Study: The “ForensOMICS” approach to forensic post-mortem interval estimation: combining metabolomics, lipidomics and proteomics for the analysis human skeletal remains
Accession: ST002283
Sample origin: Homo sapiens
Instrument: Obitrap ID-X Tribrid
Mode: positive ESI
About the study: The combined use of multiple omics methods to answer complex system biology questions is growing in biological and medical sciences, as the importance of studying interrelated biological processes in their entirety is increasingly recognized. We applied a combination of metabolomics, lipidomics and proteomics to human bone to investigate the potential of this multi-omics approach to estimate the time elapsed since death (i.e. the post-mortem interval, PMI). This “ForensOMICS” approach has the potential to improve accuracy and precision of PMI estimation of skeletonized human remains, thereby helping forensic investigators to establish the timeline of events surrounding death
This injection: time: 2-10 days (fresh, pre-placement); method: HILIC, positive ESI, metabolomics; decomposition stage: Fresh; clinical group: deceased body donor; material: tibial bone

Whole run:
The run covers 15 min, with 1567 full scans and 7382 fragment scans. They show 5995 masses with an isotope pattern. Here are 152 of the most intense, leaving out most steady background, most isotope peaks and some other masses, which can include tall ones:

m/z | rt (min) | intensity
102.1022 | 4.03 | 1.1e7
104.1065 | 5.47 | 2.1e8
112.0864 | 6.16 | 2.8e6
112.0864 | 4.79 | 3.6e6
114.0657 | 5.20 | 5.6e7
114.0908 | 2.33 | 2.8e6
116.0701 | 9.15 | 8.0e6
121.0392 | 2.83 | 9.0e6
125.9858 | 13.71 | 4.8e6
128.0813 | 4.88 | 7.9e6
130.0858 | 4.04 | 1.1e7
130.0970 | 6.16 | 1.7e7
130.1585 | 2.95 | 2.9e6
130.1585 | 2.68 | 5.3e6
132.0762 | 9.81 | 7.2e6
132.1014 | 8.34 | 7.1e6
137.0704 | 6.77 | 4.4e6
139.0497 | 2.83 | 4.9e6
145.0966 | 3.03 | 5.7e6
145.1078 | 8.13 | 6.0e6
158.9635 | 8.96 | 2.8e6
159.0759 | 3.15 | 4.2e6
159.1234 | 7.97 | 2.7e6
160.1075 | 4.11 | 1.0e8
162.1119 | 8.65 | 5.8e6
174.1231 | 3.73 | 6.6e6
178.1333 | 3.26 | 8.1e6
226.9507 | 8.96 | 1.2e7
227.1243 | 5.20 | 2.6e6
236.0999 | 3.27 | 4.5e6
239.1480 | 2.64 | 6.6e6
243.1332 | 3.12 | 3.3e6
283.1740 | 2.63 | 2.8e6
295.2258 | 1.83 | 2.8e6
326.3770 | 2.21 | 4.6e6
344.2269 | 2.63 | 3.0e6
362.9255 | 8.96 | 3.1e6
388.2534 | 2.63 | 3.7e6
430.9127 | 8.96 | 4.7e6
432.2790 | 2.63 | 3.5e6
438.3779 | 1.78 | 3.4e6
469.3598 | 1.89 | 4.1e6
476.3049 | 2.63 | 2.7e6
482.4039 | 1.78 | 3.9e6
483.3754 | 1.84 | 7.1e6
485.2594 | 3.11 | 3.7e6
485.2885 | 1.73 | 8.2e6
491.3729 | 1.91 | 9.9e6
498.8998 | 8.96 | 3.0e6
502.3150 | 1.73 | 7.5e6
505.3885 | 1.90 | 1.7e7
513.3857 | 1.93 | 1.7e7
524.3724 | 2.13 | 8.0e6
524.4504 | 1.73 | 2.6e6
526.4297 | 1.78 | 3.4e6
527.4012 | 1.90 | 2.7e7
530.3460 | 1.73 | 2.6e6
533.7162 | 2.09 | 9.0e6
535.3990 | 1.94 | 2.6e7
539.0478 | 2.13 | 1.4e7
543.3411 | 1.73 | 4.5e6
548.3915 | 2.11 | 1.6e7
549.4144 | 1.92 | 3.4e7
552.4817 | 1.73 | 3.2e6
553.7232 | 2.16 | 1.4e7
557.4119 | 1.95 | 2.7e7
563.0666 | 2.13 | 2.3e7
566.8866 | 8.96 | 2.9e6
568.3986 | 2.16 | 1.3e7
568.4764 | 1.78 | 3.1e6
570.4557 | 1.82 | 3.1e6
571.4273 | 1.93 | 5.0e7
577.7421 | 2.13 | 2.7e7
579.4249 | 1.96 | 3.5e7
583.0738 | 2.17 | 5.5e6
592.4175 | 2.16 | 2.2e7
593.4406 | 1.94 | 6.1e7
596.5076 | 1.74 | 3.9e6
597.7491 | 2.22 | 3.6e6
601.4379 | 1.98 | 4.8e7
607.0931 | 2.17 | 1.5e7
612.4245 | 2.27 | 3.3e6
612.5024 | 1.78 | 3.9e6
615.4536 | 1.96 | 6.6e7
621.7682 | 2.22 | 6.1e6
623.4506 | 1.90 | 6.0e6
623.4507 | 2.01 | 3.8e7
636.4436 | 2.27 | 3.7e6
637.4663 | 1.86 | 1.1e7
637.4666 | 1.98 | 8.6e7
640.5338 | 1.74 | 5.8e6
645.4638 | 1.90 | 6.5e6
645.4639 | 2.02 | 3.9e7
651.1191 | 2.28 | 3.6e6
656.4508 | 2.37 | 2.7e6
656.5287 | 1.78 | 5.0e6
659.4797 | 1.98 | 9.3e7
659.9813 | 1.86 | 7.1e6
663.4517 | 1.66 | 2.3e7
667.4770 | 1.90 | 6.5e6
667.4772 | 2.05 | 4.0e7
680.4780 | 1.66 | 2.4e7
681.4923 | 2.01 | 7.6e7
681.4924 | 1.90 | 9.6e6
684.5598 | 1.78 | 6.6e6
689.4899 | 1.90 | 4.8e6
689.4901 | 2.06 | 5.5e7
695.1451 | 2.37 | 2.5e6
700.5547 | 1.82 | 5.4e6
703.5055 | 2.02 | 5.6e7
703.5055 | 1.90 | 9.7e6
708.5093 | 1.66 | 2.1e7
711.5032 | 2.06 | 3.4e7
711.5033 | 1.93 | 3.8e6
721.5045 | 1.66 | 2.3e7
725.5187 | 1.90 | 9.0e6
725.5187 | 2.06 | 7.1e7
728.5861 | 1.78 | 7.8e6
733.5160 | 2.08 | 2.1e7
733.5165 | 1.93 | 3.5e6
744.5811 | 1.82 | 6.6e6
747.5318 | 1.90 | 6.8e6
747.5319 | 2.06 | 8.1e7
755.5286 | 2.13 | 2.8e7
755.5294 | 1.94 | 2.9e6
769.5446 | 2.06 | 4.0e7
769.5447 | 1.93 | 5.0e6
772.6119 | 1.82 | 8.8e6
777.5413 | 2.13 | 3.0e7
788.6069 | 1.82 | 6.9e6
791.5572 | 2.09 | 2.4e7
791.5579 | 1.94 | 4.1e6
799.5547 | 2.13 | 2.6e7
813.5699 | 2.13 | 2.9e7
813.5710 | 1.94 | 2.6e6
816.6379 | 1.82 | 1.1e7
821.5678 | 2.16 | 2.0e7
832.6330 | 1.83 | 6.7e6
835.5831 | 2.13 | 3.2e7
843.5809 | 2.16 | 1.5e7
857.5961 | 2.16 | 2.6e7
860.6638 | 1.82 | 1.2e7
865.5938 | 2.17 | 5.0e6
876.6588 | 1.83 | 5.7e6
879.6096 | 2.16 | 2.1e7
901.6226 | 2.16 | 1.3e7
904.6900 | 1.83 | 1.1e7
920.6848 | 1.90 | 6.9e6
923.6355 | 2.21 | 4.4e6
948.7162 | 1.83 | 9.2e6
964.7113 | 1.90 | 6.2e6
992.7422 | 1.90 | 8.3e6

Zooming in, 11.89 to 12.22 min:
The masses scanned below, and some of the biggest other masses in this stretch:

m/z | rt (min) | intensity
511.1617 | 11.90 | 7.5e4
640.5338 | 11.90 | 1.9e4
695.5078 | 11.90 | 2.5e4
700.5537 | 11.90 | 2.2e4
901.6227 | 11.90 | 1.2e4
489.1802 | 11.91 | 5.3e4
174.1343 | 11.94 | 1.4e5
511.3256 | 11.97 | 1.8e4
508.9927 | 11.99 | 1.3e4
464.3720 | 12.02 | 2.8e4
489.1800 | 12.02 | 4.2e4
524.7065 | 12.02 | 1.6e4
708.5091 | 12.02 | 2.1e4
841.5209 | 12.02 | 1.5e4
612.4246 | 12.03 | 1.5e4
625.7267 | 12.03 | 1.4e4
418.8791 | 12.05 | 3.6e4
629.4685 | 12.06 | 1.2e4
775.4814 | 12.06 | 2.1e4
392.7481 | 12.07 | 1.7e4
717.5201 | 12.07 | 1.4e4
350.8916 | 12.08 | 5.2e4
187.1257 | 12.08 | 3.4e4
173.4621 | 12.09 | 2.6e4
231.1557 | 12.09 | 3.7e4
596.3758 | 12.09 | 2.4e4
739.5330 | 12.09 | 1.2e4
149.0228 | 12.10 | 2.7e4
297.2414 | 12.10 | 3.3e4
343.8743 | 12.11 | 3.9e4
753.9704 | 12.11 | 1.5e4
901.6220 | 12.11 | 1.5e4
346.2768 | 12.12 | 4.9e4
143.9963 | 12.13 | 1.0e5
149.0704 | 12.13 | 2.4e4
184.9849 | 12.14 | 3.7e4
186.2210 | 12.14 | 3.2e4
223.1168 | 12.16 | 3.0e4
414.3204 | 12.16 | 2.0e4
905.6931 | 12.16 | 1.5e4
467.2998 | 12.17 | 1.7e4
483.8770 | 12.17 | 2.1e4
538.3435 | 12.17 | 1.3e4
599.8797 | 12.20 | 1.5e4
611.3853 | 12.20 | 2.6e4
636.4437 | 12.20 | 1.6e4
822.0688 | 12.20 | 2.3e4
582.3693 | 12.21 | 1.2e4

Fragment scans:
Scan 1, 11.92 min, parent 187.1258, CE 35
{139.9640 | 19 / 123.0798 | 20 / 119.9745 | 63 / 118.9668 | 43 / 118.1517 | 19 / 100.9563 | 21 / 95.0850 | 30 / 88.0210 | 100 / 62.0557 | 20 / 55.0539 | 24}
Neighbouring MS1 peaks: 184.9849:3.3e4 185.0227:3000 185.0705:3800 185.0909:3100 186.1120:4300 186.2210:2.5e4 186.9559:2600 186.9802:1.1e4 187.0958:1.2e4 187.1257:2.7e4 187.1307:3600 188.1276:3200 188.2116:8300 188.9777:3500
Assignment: Composition C9H19N2S+; not identified further. A better scan would help confirm this. Some main peaks are unassigned, so the spectrum may be mixed. The spectrum may be mixed.

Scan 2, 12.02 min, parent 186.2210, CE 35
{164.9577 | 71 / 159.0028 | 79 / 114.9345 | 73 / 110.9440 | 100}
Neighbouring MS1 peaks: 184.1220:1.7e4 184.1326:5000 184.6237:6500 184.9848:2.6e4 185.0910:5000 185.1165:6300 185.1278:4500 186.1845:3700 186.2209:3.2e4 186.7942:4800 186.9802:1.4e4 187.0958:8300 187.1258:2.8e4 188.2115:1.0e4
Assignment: Composition C12H28N+; not identified further. Some main peaks are unassigned, so the spectrum may be mixed.

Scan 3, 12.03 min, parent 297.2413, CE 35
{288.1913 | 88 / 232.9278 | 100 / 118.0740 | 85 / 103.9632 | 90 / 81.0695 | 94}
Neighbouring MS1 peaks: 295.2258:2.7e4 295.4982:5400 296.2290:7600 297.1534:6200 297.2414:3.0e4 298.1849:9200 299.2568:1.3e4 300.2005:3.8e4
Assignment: Tentative composition C18H33O3+. Some main peaks are unassigned, so the spectrum may be mixed.

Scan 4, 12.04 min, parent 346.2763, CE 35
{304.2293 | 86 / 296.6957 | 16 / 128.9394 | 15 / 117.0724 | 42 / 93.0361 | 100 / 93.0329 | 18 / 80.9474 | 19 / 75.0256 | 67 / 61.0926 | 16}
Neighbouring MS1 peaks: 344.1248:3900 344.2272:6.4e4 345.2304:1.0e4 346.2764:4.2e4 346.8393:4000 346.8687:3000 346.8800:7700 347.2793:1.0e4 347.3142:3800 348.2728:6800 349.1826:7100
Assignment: Precursor loses C3H6 to 304.2293. Formula candidates: C19H40NO2S+, score 0.35.

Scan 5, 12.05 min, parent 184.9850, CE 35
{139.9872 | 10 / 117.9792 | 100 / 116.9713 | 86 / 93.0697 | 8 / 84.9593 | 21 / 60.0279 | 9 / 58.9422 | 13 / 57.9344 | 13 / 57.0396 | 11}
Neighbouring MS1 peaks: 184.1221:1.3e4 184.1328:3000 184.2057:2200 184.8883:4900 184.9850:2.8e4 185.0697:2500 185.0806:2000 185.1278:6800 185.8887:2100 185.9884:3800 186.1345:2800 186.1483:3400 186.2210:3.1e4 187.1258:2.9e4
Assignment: Likely inorganic or metal-containing ion.

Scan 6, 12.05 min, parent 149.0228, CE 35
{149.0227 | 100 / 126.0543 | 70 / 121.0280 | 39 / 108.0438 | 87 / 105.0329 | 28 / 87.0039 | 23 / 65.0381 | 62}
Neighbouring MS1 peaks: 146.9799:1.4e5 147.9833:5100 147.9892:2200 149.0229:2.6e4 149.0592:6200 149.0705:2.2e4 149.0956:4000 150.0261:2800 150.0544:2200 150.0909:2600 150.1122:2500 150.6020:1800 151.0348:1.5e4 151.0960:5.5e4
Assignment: Composition C8H5O3+; not identified further. The spectrum may be mixed.

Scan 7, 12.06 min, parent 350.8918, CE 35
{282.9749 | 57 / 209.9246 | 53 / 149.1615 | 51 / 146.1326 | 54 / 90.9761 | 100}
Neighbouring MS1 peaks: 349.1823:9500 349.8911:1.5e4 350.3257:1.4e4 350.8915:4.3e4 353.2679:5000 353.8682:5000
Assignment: Likely inorganic or metal-containing ion.

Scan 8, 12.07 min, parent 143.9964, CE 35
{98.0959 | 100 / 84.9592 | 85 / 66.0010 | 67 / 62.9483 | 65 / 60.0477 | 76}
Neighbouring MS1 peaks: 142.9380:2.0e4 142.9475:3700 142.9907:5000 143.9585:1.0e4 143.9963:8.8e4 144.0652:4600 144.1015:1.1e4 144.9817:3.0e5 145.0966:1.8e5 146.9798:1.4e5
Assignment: Likely inorganic or metal-containing ion. A better scan would help confirm this.

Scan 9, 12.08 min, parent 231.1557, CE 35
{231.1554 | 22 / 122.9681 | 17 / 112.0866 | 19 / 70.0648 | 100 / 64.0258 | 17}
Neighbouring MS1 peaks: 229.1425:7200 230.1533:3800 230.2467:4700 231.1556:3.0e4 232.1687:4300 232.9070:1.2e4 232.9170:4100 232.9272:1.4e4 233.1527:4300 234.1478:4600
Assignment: C8H19N6O2+; most likely C8H18N6O2 as [M+H]+. No structure assigned. Likely class: Carboxylic acids and derivatives. A better scan would help confirm this.
Peaks:
  m/z 70.0648 C4H8N+
  m/z 112.0866 C5H10N3+
  m/z 231.1554 C8H19N6O2+ precursor
Structure candidates for C8H18N6O2 [M+H]+, most likely first:
  NC(=O)CNC(=O)C(N)CCCN=C(N)N 0.15
  something else 0.85

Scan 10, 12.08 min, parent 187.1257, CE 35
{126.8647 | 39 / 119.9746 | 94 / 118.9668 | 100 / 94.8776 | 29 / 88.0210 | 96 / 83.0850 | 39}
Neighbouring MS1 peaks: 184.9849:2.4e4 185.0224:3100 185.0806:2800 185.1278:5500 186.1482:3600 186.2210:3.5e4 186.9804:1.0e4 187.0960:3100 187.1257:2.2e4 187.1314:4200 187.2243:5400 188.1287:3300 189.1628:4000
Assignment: Composition C9H19N2S+; not identified further. A better scan would help confirm this. Some main peaks are unassigned, so the spectrum may be mixed. The spectrum may be mixed.

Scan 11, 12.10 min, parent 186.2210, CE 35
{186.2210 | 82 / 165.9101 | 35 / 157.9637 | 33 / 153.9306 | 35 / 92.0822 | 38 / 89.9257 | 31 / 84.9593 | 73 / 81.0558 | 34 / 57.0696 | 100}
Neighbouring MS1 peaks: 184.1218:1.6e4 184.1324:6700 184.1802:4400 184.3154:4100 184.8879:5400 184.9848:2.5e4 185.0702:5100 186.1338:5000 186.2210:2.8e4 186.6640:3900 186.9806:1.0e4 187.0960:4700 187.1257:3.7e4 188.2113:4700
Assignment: Composition C12H28N+; not identified further. Some main peaks are unassigned, so the spectrum may be mixed.

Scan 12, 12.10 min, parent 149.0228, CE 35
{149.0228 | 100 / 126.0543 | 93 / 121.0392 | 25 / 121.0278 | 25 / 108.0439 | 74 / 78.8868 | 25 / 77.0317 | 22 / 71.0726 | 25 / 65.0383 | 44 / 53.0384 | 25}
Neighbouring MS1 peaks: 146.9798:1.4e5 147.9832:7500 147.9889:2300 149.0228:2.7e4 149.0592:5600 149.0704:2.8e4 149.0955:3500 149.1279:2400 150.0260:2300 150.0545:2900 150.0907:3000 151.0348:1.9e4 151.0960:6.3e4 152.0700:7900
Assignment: Tentative composition C8H5O3+. Some main peaks are unassigned, so the spectrum may be mixed. The spectrum may be mixed.

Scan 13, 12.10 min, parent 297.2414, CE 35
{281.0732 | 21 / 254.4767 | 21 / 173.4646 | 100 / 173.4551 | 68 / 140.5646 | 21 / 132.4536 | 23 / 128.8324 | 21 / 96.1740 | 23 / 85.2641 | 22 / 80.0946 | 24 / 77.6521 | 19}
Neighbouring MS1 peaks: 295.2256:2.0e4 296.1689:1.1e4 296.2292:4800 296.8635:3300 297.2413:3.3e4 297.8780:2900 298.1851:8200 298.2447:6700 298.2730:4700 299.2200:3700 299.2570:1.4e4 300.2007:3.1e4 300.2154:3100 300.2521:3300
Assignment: Tentative composition C18H33O3+. Some main peaks are unassigned, so the spectrum may be mixed.

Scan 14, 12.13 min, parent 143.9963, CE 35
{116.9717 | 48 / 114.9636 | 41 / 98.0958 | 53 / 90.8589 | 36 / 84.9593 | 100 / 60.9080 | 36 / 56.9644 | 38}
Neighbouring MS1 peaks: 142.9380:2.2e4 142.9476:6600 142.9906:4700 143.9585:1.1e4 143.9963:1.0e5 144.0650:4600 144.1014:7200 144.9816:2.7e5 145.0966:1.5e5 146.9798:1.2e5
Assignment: Likely inorganic or metal-containing ion.

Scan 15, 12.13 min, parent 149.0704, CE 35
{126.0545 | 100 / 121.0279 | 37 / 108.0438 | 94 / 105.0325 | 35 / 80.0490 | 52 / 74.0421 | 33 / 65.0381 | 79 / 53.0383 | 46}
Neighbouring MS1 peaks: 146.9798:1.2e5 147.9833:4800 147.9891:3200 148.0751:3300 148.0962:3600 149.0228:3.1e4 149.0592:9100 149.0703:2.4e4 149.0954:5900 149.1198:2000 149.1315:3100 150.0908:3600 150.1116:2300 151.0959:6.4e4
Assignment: Tentative composition C8H9N2O+. The spectrum may be mixed.
Peaks:
  m/z 53.0383 C4H5+ (loss of C4H4N2O)
  m/z 65.0381 C5H5+ (loss of C3H4N2O)
  m/z 80.0490 C5H6N+ (loss of C3H3NO)
  m/z 105.0325 C7H5O+ (loss of CH4N2)
  m/z 108.0438 C6H6NO+ (loss of C2H3N)

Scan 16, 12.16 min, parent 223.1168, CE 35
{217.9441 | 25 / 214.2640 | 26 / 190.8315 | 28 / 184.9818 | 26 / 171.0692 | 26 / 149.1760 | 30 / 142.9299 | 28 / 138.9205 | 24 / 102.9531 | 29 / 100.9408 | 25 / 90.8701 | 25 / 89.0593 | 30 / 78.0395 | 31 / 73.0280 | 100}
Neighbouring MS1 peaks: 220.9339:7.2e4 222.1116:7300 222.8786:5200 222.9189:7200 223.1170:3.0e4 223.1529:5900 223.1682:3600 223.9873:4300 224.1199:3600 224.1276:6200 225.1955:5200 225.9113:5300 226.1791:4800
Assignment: Tentative composition C9H19O6+. Some main peaks are unassigned, so the spectrum may be mixed.

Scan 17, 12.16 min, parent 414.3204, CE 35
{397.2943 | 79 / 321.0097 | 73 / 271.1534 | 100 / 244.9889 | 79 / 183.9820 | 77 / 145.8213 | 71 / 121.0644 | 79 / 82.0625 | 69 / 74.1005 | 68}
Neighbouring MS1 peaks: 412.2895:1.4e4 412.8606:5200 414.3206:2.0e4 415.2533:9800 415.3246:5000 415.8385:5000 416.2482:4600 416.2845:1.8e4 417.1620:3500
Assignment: Composition C23H44NO5+; not identified further. A better scan would help confirm this. Some main peaks are unassigned, so the spectrum may be mixed.

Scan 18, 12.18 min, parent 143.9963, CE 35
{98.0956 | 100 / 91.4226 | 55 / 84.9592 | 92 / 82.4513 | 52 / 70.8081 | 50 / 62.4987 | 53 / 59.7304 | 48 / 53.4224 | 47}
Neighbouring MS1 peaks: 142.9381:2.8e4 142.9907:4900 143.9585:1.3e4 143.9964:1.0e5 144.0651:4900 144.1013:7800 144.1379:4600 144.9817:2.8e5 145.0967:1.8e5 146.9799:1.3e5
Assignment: Likely inorganic or metal-containing ion. A better scan would help confirm this.

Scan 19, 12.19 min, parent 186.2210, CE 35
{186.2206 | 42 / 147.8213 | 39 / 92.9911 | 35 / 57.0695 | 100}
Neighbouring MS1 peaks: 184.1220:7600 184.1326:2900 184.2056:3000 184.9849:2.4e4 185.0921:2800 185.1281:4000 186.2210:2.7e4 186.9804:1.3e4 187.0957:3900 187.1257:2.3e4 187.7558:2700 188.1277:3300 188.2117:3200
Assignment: Composition C12H28N+; not identified further. Likely class: Organonitrogen compounds.
Peaks:
  m/z 57.0695 C4H9+
  m/z 186.2206 C12H28N+ precursor

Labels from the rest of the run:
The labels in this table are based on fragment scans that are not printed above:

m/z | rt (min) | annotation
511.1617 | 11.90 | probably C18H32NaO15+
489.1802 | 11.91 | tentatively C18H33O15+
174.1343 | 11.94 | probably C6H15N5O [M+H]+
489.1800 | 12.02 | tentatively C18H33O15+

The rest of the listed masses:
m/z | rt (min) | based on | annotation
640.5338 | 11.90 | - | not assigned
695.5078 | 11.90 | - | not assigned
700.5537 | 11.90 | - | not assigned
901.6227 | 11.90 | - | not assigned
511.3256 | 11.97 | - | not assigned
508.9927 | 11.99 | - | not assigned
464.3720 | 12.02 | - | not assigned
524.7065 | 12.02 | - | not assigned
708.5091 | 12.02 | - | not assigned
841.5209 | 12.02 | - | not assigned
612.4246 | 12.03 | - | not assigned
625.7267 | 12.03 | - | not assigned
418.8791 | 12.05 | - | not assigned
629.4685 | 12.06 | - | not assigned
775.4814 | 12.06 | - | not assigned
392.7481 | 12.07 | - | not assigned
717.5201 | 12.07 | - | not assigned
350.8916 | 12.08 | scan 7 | probably an inorganic or metal-containing ion
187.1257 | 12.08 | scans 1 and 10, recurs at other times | probably C9H19N2S+ (the spectrum may be mixed) (perhaps background, or a peak's tail)
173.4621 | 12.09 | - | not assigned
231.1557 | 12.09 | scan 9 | probably C8H18N6O2 [M+H]+
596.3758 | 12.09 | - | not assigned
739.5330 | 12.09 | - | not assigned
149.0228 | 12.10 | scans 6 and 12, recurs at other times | probably C8H5O3+ (the spectrum may be mixed) (perhaps background, or a peak's tail)
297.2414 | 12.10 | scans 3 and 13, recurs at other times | tentatively C18H33O3+ (the spectrum may be mixed) (perhaps background, or a peak's tail)
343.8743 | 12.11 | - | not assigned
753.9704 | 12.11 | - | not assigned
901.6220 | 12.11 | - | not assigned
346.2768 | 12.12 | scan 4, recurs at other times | not assigned (perhaps background, or a peak's tail)
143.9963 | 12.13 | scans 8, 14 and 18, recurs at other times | probably an inorganic or metal-containing ion (perhaps background, or a peak's tail)
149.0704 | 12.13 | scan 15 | tentatively C8H9N2O+ (the spectrum may be mixed)
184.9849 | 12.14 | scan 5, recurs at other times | probably an inorganic or metal-containing ion (perhaps background, or a peak's tail)
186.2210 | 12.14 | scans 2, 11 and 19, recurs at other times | probably C12H28N+ (the spectrum may be mixed) (perhaps background, or a peak's tail)
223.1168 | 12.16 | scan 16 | tentatively C9H19O6+ (the spectrum may be mixed)
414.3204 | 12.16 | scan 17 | probably C23H44NO5+ (the spectrum may be mixed)
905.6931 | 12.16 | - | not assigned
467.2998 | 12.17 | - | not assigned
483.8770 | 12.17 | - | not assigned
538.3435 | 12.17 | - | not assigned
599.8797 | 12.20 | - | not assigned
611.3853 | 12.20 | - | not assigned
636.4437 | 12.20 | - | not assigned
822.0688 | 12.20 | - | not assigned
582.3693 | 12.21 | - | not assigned